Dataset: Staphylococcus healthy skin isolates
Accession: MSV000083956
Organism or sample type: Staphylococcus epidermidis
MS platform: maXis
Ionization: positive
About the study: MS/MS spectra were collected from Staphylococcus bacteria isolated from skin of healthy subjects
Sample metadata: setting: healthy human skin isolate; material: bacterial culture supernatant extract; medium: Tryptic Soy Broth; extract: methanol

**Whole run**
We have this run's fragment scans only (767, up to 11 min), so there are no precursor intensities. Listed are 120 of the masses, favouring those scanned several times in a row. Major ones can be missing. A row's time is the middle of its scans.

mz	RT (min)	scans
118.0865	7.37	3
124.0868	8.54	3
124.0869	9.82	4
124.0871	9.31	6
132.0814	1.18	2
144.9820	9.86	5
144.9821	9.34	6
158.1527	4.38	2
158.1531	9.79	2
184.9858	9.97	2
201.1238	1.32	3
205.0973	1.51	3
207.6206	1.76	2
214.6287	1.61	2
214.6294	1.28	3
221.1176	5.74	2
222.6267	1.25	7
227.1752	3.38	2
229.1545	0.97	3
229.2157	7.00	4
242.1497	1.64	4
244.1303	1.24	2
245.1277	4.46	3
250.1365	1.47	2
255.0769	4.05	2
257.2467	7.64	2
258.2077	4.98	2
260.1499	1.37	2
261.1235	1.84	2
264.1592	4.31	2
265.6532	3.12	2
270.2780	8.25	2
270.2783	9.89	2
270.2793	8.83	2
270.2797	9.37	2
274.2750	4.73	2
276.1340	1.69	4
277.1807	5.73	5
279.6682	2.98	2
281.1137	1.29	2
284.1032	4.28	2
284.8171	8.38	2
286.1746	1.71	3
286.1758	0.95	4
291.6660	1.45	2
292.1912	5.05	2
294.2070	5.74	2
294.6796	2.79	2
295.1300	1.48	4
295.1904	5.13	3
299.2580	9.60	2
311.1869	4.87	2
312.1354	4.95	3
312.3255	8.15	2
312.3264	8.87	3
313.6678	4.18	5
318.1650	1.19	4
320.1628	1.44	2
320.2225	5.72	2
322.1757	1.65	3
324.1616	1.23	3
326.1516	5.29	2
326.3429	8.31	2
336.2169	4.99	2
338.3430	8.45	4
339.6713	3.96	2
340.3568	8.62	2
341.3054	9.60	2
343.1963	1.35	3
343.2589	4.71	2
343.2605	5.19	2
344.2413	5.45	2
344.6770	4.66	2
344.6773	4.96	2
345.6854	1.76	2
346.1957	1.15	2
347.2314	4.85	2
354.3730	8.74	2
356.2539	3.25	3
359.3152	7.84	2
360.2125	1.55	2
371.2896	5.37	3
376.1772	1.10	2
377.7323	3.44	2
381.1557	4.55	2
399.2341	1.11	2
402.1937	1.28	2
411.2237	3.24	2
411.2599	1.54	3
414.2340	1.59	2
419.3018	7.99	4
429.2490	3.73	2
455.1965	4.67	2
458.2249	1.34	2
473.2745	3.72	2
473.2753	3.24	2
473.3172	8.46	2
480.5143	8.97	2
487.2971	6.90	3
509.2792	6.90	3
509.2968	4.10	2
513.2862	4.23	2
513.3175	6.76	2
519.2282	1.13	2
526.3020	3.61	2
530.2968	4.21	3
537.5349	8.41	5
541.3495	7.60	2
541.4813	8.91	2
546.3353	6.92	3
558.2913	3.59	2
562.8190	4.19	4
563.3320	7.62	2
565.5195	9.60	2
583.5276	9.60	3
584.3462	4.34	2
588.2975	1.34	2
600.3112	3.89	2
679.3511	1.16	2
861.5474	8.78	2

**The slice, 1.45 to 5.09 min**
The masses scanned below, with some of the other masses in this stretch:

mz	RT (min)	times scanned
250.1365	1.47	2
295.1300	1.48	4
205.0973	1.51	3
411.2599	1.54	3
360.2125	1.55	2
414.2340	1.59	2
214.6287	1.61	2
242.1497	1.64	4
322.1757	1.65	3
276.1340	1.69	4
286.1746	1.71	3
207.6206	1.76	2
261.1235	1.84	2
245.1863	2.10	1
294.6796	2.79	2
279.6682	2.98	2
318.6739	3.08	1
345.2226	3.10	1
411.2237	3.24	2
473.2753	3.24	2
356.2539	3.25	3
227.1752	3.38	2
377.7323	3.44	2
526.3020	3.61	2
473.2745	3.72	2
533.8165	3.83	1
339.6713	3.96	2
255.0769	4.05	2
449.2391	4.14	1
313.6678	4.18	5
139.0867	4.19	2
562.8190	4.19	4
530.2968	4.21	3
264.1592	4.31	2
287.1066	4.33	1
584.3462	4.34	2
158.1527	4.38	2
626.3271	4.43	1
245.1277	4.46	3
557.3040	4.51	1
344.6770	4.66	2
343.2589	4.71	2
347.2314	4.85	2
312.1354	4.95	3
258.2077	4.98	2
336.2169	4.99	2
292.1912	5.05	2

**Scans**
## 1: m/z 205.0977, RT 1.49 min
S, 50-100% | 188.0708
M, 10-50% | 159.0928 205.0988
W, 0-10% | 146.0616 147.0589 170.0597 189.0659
C11H12N2O2, [M+H]+: Tryptophan or an isomer (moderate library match). NC(Cc1c[nH]c2ccccc12)C(=O)O The spectrum does not separate it from O=C(O)CNCc1c[nH]c2ccccc12.
Annotated peaks: m/z 205.0988 C11H13N2O2+ (precursor); m/z 188.0708 C11H10NO2+; m/z 170.0597 C11H8NO+; m/z 159.0928 C10H11N2+; m/z 146.0616 C9H8NO+

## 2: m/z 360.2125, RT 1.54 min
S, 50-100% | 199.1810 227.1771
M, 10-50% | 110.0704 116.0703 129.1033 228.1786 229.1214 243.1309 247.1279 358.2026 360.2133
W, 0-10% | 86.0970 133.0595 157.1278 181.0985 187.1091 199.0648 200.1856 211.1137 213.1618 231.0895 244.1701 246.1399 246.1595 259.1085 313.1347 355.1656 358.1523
Ion C16H30N3O6+, likely [M+H]+ of C16H29N3O6; structure open. Confidence 0.94.
Chance of each structure for C16H29N3O6 [M+H]+: Leu-Leu-Asp, CC(C)CC(N)C(=O)NC(CC(C)C)C(=O)NC(CC(=O)O)C(=O)O 0.11; Ile-Ile-Asp, CCC(C)C(N)C(=O)NC(C(=O)NC(CC(=O)O)C(=O)O)C(C)CC 0.10; Leu-Ile-Asp, CCC(C)C(NC(=O)C(N)CC(C)C)C(=O)NC(CC(=O)O)C(=O)O 0.10; Ile-Leu-Asp, CCC(C)C(N)C(=O)NC(CC(C)C)C(=O)NC(CC(=O)O)C(=O)O 0.10; something else 0.59
Annotated peaks: m/z 360.2133 C16H30N3O6+ (precursor); m/z 247.1279 C10H19N2O5+; m/z 246.1595 C14H20N3O+; m/z 243.1309 C11H19N2O4+; m/z 229.1214 C15H17O2+; m/z 227.1771 C12H23N2O2+; m/z 213.1618 C11H21N2O2+; m/z 211.1137 C15H15O+; m/z 199.1810 C11H23N2O+; m/z 187.1091 C8H15N2O3+; m/z 181.0985 C9H13N2O2+; m/z 133.0595 C4H9N2O3+; m/z 129.1033 C6H13N2O+; m/z 116.0703 C5H10NO2+; m/z 110.0704 C5H8N3+; m/z 86.0970 C5H12N+

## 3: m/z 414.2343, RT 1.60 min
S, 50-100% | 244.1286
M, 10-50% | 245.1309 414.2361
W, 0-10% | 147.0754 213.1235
Ion C18H32N5O6+, likely [M+H]+ of C18H31N5O6; structure open. Confidence 0.99. Class: Polypeptides.
Chance of each structure for C18H31N5O6 [M+H]+: CC(N)C(=O)NC(C(=O)N1CCCC1C(=O)NC(CCC(N)=O)C(=O)O)C(C)C (in silico) 0.06; CCC(C)C(NC(=O)CN)C(=O)N1CCCC1C(=O)NC(CCC(N)=O)C(=O)O (in silico) 0.06; CC(C)CC(NC(=O)CN)C(=O)N1CCCC1C(=O)NC(CCC(N)=O)C(=O)O (in silico) 0.04; something else 0.84
Annotated peaks: m/z 414.2361 C18H32N5O6+ (precursor); m/z 244.1286 C10H18N3O4+; m/z 213.1235 C10H17N2O3+; m/z 147.0754 C5H11N2O3+

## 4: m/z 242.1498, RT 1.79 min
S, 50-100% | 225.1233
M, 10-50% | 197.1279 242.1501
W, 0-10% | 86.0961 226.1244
The ion is C11H20N3O3+. Confidence 0.99. Class: Carboxylic acids and derivatives.
Annotated peaks: m/z 242.1501 C11H20N3O3+ (precursor); m/z 225.1233 C11H17N2O3+; m/z 197.1279 C10H17N2O2+; m/z 86.0961 C5H12N+

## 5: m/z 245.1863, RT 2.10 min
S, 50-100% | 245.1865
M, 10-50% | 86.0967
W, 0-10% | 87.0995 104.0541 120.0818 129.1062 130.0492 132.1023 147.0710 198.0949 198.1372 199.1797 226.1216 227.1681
Ion C12H25N2O3+, likely [M+H]+ of C12H24N2O3; structure open. Confidence 0.90.
Chance of each structure for C12H24N2O3 [M+H]+: Leucylleucine, CC(C)CC(N)C(=O)NC(CC(C)C)C(=O)O 0.19; H-Leu-Ile-OH, CCC(C)C(NC(=O)C(N)CC(C)C)C(=O)O 0.11; H-Ile-Leu-OH, CCC(C)C(N)C(=O)NC(CC(C)C)C(=O)O 0.05; 2-(2-aminohexanoylamino)-4-methylpentanoic acid, CCCCC(N)C(=O)NC(CC(C)C)C(=O)O 0.04; something else 0.61
Annotated peaks: m/z 245.1865 C12H25N2O3+ (precursor); m/z 199.1797 C11H23N2O+; m/z 132.1023 C6H14NO2+; m/z 130.0492 C5H8NO3+; m/z 120.0818 C8H10N+; m/z 86.0967 C5H12N+

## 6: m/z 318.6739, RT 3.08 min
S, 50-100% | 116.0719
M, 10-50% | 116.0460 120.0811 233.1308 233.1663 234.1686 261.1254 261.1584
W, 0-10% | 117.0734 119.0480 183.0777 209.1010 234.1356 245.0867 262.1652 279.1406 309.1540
By mass alone: 116.0719 C5H10NO2+.

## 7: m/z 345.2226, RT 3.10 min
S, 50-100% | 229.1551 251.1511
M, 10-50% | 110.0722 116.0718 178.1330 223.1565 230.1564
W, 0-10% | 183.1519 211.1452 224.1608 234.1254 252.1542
Likely magnesium adduct ion: MgC13H34N2O5Na+. Confidence 0.51.

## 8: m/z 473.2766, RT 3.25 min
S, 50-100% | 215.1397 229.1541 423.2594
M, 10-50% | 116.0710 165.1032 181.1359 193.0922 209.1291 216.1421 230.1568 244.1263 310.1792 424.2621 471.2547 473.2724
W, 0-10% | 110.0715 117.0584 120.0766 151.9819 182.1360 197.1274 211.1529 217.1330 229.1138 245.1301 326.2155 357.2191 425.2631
Ion C25H37N4O5+, likely [M+H]+ of C25H36N4O5; structure open. Confidence 0.96.
Chance of each structure for C25H36N4O5 [M+H]+: CCC(C)C(NC(=O)C1CCCN1C(=O)C(Cc1ccccc1)NC(=O)C1CCCN1)C(=O)O (in silico) 0.06; CC(C)CC(NC(=O)C1CCCN1C(=O)C(Cc1ccccc1)NC(=O)C1CCCN1)C(=O)O (in silico) 0.03; CCC(C)C(NC(=O)C1CCCN1C(=O)C1CCCN1C(=O)C(N)Cc1ccccc1)C(=O)O (in silico) 0.03; something else 0.88
Annotated peaks: m/z 473.2724 C25H37N4O5+ (precursor); m/z 423.2594 C21H35N4O5+; m/z 357.2191 C21H29N2O3+; m/z 244.1263 C10H18N3O4+; m/z 229.1541 C11H21N2O3+; m/z 217.1330 C13H17N2O+; m/z 215.1397 C10H19N2O3+; m/z 211.1529 C10H19N4O+; m/z 209.1291 C11H17N2O2+; m/z 197.1274 C10H17N2O2+; m/z 193.0922 C5H13N4O4+; m/z 165.1032 C9H13N2O+; m/z 120.0766 C3H10N3O2+; m/z 116.0710 C5H10NO2+; m/z 110.0715 C5H8N3+

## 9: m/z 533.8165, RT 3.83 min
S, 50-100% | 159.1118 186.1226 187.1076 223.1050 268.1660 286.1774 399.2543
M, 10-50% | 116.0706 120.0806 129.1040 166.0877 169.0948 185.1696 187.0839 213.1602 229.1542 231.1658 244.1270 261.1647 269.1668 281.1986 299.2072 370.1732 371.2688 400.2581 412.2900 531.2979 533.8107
By mass alone: 129.1040 C6H13N2O+, 116.0706 C5H10NO2+.

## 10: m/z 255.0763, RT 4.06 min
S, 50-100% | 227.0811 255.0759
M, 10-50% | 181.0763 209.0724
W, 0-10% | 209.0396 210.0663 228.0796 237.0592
Ion C14H11N2O3+, likely [M+H]+ of C14H10N2O3; structure open. Confidence 0.96.
Chance of each structure for C14H10N2O3 [M+H]+: 9H-Pyrido(3,4-b)indole-3-carboxylic acid, 1-acetyl-, CC(=O)c1nc(C(=O)O)cc2c1[nH]c1ccccc12 0.15; O=C(O)c1cc2c([nH]c3ccccc32)c(C=CO)n1 (in silico) 0.10; something else 0.75
Annotated peaks: m/z 255.0759 C14H11N2O3+ (precursor); m/z 227.0811 C13H11N2O2+; m/z 209.0724 C13H9N2O+; m/z 181.0763 C12H9N2+

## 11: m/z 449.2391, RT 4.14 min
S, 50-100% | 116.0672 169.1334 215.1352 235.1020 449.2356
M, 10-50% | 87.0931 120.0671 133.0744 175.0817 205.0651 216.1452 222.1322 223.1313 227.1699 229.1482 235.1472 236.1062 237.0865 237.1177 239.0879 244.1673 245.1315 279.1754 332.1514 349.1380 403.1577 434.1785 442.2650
By mass alone: 87.0931 C4H11N2+.

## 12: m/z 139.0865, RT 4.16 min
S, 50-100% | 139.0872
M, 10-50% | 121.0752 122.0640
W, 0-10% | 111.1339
Ion C7H11N2O+, likely [M+H]+ of C7H10N2O; structure open. Confidence 0.90.
Chance of each structure for C7H10N2O [M+H]+: 2-[[(E)-3-aminobut-2-enylidene]amino]prop-2-enal, C=C(C=O)N=CC=C(C)N 0.26; 2,3,4,5-tetrahydro-1H-indazol-5-ol, OC1C=CC2=C(CNN2)C1 0.06; something else 0.68
Annotated peaks: m/z 139.0872 C7H11N2O+ (precursor); m/z 121.0752 C7H9N2+

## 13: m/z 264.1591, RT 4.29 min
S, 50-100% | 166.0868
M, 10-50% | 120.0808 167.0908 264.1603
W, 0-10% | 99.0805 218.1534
Level 2: Phe-C6:0 | C15H21NO3 | [M+H]+ | CCCCCC(=O)NC(Cc1ccccc1)C(=O)O.
Annotated peaks: m/z 264.1603 C15H22NO3+ (precursor); m/z 218.1534 C14H20NO+; m/z 166.0868 C9H12NO2+ from *NC(Cc1ccccc1)C(=O)O; m/z 120.0808 C8H10N+ phenylalanine immonium; m/z 99.0805 C6H11O+ from *C(=O)CCCCC

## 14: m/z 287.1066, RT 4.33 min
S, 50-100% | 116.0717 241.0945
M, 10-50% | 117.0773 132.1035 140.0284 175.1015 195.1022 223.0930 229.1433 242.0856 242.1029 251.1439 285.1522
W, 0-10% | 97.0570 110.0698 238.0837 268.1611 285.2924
Neutral losses: CH3NO to 242.0856, CH2O2 + H2O to 223.0930. By mass alone: 132.1035 C6H14NO2+, 116.0717 C5H10NO2+.

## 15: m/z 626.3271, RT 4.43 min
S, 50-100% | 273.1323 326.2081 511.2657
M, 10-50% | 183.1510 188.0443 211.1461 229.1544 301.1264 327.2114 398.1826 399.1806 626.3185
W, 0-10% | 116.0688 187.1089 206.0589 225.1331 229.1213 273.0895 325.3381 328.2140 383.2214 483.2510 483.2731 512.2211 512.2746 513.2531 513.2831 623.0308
Ion C31H44N7O7+, likely [M+H]+ of C31H43N7O7; structure open. Confidence 0.93.
Annotated peaks: m/z 512.2211 C24H30N7O6+; m/z 398.1826 C20H24N5O4+; m/z 229.1544 C11H21N2O3+; m/z 206.0589 C14H8NO+; m/z 188.0443 C9H6N3O2+; m/z 187.1089 C8H15N2O3+; m/z 183.1510 C10H19N2O+

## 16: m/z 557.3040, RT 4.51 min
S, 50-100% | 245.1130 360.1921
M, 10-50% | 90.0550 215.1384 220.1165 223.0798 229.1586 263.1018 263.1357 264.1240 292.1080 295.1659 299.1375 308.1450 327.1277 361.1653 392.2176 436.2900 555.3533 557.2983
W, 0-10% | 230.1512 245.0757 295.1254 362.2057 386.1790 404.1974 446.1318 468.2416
By mass alone: 90.0550 C3H8NO2+.

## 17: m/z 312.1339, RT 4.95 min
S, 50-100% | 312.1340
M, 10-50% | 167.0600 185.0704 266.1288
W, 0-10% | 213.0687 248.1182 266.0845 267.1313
Ion C17H18N3O3+, likely [M+H]+ of C17H17N3O3; structure open. Confidence 0.92.
Chance of each structure for C17H17N3O3 [M+H]+: CC(C)C(NC(=O)c1nccc2c1[nH]c1ccccc12)C(=O)O (in silico) 0.09; CC(C)C(NC(=O)c1cc2c(cn1)[nH]c1ccccc12)C(=O)O 0.05; something else 0.86
Annotated peaks: m/z 312.1340 C17H18N3O3+ (precursor); m/z 266.1288 C16H16N3O+; m/z 248.1182 C16H14N3+; m/z 185.0704 C11H9N2O+; m/z 167.0600 C11H7N2+

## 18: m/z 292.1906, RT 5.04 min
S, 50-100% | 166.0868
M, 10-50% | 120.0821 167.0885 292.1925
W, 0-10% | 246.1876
C17H25NO3, [M+H]+: Phe-C8:0 or an isomer (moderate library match). CCCCCCCC(=O)NC(Cc1ccccc1)C(=O)O.
Annotated peaks: m/z 292.1925 C17H26NO3+ (precursor); m/z 246.1876 C16H24NO+; m/z 166.0868 C9H12NO2+; m/z 120.0821 C8H10N+

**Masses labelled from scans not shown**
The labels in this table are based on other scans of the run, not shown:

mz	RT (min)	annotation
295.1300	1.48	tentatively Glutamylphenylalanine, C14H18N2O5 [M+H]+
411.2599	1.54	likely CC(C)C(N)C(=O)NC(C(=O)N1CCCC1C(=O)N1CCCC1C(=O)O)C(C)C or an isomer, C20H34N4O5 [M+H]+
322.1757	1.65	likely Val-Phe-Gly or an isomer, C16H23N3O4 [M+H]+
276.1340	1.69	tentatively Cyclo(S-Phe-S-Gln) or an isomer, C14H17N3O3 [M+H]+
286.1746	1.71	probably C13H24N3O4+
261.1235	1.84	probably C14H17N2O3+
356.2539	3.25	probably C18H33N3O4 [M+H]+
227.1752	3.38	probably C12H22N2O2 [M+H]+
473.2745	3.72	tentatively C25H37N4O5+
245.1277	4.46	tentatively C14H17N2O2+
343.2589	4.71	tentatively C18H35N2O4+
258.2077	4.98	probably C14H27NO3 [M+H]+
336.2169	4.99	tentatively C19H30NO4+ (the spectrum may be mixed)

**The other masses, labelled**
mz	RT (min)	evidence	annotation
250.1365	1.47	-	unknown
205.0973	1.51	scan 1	tentatively Tryptophan or an isomer, C11H12N2O2 [M+H]+
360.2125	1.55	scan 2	probably C16H29N3O6 [M+H]+
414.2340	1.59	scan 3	probably C18H31N5O6 [M+H]+
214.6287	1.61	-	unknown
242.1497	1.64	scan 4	C11H20N3O3+
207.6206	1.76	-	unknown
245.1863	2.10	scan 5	probably C12H24N2O3 [M+H]+
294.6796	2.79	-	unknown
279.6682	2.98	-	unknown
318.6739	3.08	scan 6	unknown
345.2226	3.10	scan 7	probably a magnesium adduct ion
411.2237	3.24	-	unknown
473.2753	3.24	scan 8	probably C25H36N4O5 [M+H]+
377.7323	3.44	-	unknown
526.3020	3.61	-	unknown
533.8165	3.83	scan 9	unknown
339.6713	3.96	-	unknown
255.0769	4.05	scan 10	probably C14H10N2O3 [M+H]+
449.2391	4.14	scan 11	unknown
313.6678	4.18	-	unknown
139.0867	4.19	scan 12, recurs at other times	probably C7H10N2O [M+H]+ (perhaps background, or a peak's tail)
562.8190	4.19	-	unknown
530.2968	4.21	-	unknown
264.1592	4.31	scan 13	putatively Phe-C6:0, C15H21NO3 [M+H]+
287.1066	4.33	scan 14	unknown
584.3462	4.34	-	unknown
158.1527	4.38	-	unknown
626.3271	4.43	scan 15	probably C31H43N7O7 [M+H]+
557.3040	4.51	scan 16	unknown
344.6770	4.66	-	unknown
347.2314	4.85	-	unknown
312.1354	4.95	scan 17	probably C17H17N3O3 [M+H]+
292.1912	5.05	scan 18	tentatively Phe-C8:0 or an isomer, C17H25NO3 [M+H]+